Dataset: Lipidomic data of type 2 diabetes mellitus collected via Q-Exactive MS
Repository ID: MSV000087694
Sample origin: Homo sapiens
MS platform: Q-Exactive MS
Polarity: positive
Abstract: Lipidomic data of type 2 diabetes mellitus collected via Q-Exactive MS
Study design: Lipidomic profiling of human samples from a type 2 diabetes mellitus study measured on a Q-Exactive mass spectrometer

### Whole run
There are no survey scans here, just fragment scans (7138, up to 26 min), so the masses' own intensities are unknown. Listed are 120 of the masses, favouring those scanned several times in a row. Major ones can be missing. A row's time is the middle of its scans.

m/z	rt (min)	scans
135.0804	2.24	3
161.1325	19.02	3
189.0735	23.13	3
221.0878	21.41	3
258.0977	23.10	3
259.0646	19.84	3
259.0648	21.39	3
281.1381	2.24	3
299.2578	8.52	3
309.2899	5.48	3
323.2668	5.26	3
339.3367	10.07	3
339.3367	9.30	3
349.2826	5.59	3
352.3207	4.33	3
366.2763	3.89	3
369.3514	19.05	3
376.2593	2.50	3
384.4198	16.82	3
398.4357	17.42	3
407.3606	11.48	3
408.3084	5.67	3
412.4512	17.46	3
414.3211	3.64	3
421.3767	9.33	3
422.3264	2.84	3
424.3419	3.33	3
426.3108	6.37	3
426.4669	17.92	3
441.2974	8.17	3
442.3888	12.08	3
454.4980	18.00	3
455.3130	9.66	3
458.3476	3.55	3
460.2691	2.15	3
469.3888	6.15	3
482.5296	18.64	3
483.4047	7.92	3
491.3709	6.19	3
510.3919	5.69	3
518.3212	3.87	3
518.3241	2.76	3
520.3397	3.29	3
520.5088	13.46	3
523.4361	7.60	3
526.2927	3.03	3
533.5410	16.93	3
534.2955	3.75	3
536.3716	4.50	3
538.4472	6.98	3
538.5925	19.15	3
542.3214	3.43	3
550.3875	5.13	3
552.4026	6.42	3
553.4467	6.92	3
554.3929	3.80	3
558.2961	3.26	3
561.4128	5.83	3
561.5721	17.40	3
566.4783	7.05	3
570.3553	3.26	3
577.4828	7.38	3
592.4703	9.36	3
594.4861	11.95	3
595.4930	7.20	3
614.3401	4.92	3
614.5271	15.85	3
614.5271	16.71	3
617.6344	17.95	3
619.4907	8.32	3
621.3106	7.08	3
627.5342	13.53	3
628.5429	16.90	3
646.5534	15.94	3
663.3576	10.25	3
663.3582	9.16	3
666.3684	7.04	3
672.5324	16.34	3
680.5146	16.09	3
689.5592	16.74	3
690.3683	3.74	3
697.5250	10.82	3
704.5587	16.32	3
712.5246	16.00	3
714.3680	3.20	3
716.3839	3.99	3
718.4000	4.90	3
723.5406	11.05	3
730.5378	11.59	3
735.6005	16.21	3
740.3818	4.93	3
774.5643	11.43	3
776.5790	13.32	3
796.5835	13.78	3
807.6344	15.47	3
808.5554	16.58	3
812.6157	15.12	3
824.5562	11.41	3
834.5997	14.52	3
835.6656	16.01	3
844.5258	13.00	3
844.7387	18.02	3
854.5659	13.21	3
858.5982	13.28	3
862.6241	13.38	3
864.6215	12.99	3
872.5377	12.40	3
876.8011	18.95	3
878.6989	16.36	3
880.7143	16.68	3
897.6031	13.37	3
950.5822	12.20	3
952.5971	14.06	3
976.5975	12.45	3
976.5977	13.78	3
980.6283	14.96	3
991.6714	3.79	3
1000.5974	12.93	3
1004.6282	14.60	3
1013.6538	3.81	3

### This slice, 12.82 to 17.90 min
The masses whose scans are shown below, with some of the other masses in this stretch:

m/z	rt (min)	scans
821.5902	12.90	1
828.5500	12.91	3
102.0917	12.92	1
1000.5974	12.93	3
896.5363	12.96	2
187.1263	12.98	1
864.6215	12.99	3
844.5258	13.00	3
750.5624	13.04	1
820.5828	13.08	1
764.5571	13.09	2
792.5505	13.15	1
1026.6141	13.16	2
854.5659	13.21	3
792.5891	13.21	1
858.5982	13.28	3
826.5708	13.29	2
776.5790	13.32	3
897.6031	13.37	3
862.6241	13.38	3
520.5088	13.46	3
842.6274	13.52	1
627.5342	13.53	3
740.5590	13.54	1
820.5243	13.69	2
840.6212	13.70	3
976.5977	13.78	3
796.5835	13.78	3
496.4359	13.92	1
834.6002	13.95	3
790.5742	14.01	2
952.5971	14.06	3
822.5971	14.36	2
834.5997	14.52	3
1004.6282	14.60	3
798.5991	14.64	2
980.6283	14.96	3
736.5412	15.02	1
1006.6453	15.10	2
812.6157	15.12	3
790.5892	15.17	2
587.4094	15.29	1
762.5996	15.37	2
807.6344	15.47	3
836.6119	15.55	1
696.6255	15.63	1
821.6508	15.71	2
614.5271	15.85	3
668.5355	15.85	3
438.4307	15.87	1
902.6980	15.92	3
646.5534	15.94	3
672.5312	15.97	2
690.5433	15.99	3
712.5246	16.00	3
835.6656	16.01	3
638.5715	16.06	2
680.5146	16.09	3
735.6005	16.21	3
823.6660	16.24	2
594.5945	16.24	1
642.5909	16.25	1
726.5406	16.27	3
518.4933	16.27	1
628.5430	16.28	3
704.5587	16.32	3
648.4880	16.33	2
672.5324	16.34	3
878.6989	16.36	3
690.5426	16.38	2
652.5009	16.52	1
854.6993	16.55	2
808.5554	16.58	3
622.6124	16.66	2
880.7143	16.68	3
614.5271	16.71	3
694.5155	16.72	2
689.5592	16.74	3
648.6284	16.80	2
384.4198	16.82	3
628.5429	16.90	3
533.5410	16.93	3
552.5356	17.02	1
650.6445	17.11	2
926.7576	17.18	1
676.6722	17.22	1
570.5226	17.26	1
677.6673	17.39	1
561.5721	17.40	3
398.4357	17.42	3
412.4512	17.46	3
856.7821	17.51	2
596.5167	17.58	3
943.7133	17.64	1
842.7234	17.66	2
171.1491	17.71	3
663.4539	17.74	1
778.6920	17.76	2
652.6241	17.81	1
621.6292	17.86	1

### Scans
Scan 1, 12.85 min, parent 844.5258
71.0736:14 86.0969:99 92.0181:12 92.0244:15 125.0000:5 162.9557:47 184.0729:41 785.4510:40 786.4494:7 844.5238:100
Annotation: Low-mass fragments fit 92.0244 C4H2N3+, 86.0969 C5H12N+.

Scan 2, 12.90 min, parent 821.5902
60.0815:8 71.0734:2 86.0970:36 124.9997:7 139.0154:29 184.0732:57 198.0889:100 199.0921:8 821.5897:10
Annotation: Best ion formula, uncertain: C47H83NO8P+.

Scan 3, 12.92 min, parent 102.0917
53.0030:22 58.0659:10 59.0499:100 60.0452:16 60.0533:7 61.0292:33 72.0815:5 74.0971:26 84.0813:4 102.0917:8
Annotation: Best ion formula, uncertain: C5H12NO+. May be an in-source fragment.
Assigned peaks:
  102.0917 = precursor
  74.0971 = C4H12N+ loss of CO
  72.0815 = C4H10N+ loss of CH2O
  60.0452 = C2H6NO+ loss of C3H6
  59.0499 = C3H7O+ loss of C2H5N
  58.0659 = C3H8N+ loss of C2H4O

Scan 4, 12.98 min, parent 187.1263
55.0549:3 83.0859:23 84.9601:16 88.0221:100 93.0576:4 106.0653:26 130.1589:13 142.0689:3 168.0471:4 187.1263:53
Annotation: [M+H]+ of C9H18N2S; a weak lead is 3-cyclohexyl-1,1-dimethylthiourea, CN(C)C(=S)NC1CCCCC1 or something close to it.
Assigned peaks:
  187.1263 = precursor
  88.0221 = C3H6NS+ loss of C6H13N
  83.0859 = C6H11+
Ranked candidates for C9H18N2S [M+H]+:
  3-cyclohexyl-1,1-dimethylthiourea, CN(C)C(=S)NC1CCCCC1 (36%)
  none of these (64%)

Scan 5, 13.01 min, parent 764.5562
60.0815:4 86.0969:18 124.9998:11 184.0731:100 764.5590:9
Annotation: Likely the lipid PC O-36:6 (C44H78NO7P, [M+H]+).
Assigned peaks:
  764.5590 = precursor
  184.0731 = C5H15NO4P+
  124.9998 = C2H6O4P+
  86.0969 = C5H12N+
  60.0815 = C3H10N+

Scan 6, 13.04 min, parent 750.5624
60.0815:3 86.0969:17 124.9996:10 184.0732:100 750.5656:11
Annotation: The ion is C40H81NO9P+. Class: Glycerophospholipids.
Assigned peaks:
  750.5656 = precursor
  184.0732 = C5H15NO4P+
  124.9996 = C2H6O4P+
  86.0969 = C5H12N+

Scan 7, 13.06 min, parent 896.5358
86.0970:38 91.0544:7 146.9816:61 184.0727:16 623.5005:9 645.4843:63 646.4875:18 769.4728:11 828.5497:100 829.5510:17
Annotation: Low-mass fragments fit 91.0544 C7H7+, 86.0970 C5H12N+.

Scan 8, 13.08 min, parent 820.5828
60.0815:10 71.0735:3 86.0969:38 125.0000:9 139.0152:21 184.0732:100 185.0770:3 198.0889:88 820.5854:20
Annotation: Best ion formula, uncertain: C47H83NO8P+.
Assigned peaks:
  820.5854 = precursor
  198.0889 = C6H17NO4P+
  184.0732 = C5H15NO4P+
  139.0152 = C3H8O4P+
  125.0000 = C2H6O4P+
  86.0969 = C5H12N+
  60.0815 = C3H10N+

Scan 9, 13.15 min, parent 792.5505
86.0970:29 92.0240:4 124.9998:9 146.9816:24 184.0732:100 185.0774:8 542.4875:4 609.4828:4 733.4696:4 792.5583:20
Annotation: Best ion formula, uncertain: C43H80NNaO8P+.
Assigned peaks:
  792.5583 = precursor
  146.9816 = C2H5NaO4P+
  86.0970 = C5H12N+

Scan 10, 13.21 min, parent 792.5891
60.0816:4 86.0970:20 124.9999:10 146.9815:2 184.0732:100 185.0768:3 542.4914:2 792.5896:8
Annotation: Likely the lipid PC O-38:6 (C46H82NO7P, [M+H]+).
Assigned peaks:
  792.5896 = precursor
  184.0732 = C5H15NO4P+
  124.9999 = C2H6O4P+
  86.0970 = C5H12N+

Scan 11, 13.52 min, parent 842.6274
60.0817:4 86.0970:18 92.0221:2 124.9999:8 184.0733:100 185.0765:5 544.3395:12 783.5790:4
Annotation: Best ion formula, uncertain: C47H89NO9P+.
Assigned peaks:
  544.3395 = C28H51NO7P+
  184.0733 = C5H15NO4P+
  124.9999 = C2H6O4P+
  86.0970 = C5H12N+
  60.0817 = C3H10N+

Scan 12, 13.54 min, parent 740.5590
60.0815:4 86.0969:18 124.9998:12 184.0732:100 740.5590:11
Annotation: Likely the lipid PC O-34:4 (C42H78NO7P, [M+H]+).
Assigned peaks:
  740.5590 = precursor
  184.0732 = C5H15NO4P+
  124.9998 = C2H6O4P+
  86.0969 = C5H12N+

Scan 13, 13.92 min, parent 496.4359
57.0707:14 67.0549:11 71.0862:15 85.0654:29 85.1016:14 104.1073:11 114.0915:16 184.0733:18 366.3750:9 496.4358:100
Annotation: Low-mass fragments fit 114.0915 C6H12NO+, 104.1073 C5H14NO+, 85.1016 C6H13+, 85.0654 C5H9O+, 71.0862 C5H11+, 67.0549 C5H7+. Possible markers: 104.1073 (choline).

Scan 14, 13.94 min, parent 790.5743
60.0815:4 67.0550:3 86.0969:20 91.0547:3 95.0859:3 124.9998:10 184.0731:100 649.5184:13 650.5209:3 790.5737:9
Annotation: Best ion formula, uncertain: C44H82NNaO7P+. Another ion of the same compound would help confirm this.
Assigned peaks:
  790.5737 = precursor
  86.0969 = C5H12N+

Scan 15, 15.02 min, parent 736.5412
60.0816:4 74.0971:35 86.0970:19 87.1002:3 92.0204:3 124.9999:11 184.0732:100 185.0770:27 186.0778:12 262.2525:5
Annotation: Low-mass fragments fit 86.0970 C5H12N+, 74.0971 C4H12N+.

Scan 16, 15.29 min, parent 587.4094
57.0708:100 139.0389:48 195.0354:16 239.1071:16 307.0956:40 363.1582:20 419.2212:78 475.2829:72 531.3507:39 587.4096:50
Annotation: Low-mass fragments fit 139.0389 C7H7O3+.

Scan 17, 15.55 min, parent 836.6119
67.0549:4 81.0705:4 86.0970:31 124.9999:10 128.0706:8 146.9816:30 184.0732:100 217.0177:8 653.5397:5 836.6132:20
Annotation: Best ion formula, uncertain: C46H88NNaO8P+. Another ion of the same compound would help confirm this.
Assigned peaks:
  836.6132 = precursor
  146.9816 = C2H5NaO4P+
  128.0706 = C6H10NO2+
  86.0970 = C5H12N+
  81.0705 = C6H9+
  67.0549 = C5H7+

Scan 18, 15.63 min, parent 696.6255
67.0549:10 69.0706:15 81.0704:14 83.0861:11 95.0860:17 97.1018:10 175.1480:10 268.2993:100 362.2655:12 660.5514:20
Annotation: Low-mass fragments fit 97.1018 C7H13+, 95.0860 C7H11+, 83.0861 C6H11+, 81.0704 C6H9+, 69.0706 C5H9+, 67.0549 C5H7+.

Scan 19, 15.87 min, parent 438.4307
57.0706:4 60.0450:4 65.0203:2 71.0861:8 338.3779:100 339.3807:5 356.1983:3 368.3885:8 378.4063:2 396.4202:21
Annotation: The ion is C28H56NO2+.

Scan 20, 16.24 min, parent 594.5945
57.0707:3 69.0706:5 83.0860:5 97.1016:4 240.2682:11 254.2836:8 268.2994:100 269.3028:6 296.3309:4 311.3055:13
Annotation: Low-mass fragments fit 83.0860 C6H11+, 69.0706 C5H9+.

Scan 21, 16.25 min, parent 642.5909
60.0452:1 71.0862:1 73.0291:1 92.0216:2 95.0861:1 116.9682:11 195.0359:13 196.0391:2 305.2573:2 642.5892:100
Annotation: Low-mass fragments fit 95.0861 C7H11+, 73.0291 C3H5O2+, 71.0862 C5H11+.

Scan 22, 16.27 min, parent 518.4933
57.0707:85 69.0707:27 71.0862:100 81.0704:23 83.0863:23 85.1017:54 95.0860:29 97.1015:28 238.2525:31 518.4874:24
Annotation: Low-mass fragments fit 97.1015 C7H13+, 95.0860 C7H11+, 85.1017 C6H13+, 83.0863 C6H11+, 81.0704 C6H9+, 71.0862 C5H11+.

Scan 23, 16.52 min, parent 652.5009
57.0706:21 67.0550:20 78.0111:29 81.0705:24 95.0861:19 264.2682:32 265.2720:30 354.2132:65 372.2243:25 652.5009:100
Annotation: Low-mass fragments fit 95.0861 C7H11+, 81.0705 C6H9+.

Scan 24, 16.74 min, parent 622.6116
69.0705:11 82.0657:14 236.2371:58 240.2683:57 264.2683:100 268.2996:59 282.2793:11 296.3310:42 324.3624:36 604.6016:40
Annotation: Fragments are those of a ceramide. Mass fits Cer 40:1;O2, C40H79NO3, as [M+H]+. Sum composition; the individual chains are not resolved.
Assigned peaks:
  324.3624 = C22H46N+
  282.2793 = C18H36NO+
  240.2683 = C16H34N+
  236.2371 = C16H30N+
  82.0657 = C5H8N+
  69.0705 = C5H9+

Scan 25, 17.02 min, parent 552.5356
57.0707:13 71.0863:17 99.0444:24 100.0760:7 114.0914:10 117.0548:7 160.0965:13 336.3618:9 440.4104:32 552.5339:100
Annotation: Candidate ion formulas, none certain: C35H70NO3+, score 0.57. The first would be C35H69NO3 as [M+H]+. Under C35H70NO3+: assigned product ions: 440.4104 C27H54NO3+, 160.0965 C7H14NO3+, 117.0548 C5H9O3+, 114.0914 C6H12NO+, 100.0760 C5H10NO+, 99.0444 C5H7O2+, 71.0863 C5H11+, 57.0707 C4H9+.

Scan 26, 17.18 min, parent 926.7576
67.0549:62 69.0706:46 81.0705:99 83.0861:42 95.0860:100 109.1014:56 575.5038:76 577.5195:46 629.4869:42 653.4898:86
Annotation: Low-mass fragments fit 109.1014 C8H13+, 95.0860 C7H11+, 83.0861 C6H11+, 81.0705 C6H9+, 69.0706 C5H9+, 67.0549 C5H7+.

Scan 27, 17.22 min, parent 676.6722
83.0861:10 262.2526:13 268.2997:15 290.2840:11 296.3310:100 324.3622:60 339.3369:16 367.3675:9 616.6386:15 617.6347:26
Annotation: Low-mass fragments fit 83.0861 C6H11+.

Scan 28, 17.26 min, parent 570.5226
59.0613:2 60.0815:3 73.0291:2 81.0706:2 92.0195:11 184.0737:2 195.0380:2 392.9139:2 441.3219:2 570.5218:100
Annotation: Low-mass fragments fit 81.0706 C6H9+, 73.0291 C3H5O2+.

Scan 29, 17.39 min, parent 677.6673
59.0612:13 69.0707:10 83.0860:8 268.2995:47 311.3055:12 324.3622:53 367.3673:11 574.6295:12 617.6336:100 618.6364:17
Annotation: Low-mass fragments fit 83.0860 C6H11+.

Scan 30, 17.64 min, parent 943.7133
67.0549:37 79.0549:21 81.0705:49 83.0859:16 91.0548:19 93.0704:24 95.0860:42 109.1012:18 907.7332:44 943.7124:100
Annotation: Best ion formula, uncertain: C59H100KO6+.
Assigned peaks:
  943.7124 = precursor
  109.1012 = C8H13+
  95.0860 = C7H11+
  93.0704 = C7H9+
  91.0548 = C7H7+
  83.0859 = C6H11+
  81.0705 = C6H9+
  79.0549 = C6H7+
  67.0549 = C5H7+

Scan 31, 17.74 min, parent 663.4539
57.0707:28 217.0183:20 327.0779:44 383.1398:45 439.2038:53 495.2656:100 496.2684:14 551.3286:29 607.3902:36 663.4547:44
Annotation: The ion is C42H64O4P+.

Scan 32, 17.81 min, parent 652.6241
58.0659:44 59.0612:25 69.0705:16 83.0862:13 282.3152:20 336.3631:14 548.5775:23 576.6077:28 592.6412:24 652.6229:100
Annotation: Best ion formula, uncertain: C41H82NO4+.
Assigned peaks:
  652.6229 = precursor
  576.6077 = C39H78NO+ loss of C2H4O3
  548.5775 = C37H74NO+
  336.3631 = C23H46N+
  83.0862 = C6H11+
  69.0705 = C5H9+
  58.0659 = C3H8N+

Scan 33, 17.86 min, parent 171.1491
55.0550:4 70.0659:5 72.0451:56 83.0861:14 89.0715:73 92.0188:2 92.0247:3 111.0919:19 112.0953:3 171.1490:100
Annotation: Ion C9H19N2O+, likely [M+H]+ of C9H18N2O; structure open.
Assigned peaks:
  171.1490 = precursor
  111.0919 = C6H11N2+ loss of C3H8O
  89.0715 = C3H9N2O+ loss of C6H10
  83.0861 = C6H11+ loss of C3H8N2O
  72.0451 = C3H6NO+ loss of C6H13N
  70.0659 = C4H8N+
  55.0550 = C4H7+
Ranked candidates for C9H18N2O [M+H]+:
  3-Cyclohexyl-1,1-dimethylurea, CN(C)C(=O)NC1CCCCC1 (28%)
  none of these (72%)

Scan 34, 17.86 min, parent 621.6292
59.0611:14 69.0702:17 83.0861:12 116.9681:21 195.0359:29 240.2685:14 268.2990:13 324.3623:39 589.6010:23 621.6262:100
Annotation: Low-mass fragments fit 83.0861 C6H11+, 69.0702 C5H9+.

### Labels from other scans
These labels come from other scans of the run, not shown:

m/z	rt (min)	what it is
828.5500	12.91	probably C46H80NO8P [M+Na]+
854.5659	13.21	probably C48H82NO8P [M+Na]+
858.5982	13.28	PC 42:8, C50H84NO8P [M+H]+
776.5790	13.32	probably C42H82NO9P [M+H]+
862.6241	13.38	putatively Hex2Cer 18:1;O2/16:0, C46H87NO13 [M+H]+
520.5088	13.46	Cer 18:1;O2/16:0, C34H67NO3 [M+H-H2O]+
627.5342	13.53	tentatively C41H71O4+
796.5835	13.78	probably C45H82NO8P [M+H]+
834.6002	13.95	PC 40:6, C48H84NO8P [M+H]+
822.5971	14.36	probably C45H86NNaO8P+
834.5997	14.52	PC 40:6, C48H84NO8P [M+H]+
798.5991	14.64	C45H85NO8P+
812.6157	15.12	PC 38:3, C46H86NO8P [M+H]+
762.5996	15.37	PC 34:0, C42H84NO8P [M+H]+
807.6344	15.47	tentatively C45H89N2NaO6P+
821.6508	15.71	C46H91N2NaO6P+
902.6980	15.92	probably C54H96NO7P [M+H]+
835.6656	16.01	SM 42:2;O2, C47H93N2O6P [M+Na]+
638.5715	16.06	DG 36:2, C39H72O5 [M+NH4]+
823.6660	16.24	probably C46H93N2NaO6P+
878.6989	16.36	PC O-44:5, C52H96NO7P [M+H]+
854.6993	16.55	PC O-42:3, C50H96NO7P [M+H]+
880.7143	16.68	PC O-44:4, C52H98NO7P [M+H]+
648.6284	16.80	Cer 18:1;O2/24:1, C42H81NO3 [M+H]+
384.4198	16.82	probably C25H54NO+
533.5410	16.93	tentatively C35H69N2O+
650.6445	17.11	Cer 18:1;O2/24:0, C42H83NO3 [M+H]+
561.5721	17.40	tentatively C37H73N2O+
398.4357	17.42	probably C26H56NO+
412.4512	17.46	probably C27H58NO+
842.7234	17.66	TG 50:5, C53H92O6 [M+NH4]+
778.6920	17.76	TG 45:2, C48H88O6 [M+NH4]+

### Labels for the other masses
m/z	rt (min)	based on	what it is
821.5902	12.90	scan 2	perhaps an isotope peak of C47H83NO8P+
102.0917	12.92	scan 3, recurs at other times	tentatively C5H12NO+ (perhaps background, or a peak's tail)
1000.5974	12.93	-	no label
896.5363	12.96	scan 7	no label
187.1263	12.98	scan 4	tentatively 3-cyclohexyl-1,1-dimethylthiourea or an isomer, C9H18N2S [M+H]+
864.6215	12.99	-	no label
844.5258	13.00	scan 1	no label
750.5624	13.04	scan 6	C40H81NO9P+
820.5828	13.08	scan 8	tentatively C47H83NO8P+
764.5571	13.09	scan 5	likely PC O-36:6, C44H78NO7P [M+H]+
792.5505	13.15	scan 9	tentatively C43H80NNaO8P+
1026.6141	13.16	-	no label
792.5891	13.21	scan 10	likely PC O-38:6, C46H82NO7P [M+H]+
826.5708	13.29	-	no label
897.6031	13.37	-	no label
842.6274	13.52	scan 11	tentatively C47H89NO9P+
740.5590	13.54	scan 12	likely PC O-34:4, C42H78NO7P [M+H]+
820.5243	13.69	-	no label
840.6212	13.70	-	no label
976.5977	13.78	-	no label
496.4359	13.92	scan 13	no label
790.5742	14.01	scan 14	tentatively C44H82NNaO7P+
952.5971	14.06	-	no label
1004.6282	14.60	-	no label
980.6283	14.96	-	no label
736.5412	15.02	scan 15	no label
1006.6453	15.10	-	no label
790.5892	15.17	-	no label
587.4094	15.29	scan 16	no label
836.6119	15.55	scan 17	tentatively C46H88NNaO8P+
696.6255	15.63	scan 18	no label
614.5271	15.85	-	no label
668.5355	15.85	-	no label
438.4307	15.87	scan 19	probably C28H56NO2+
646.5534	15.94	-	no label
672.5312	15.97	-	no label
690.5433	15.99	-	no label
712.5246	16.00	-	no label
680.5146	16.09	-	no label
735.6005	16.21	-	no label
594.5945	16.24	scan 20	no label
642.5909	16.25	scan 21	no label
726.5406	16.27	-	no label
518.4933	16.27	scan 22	no label
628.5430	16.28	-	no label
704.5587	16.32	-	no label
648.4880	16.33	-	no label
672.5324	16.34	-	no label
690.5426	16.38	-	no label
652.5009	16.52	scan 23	no label
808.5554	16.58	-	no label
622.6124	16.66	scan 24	Cer 40:1;O2, C40H79NO3 [M+H]+
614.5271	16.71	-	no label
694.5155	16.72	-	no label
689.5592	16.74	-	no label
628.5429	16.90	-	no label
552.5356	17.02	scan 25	no label
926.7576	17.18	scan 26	no label
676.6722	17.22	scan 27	no label
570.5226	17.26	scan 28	no label
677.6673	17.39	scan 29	no label
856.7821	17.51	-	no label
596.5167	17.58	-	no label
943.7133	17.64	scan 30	tentatively C59H100KO6+
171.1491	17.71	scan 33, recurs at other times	probably C9H18N2O [M+H]+ (perhaps background, or a peak's tail)
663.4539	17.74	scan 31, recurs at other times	probably C42H64O4P+ (perhaps background, or a peak's tail)
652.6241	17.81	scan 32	tentatively C41H82NO4+
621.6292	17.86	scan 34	no label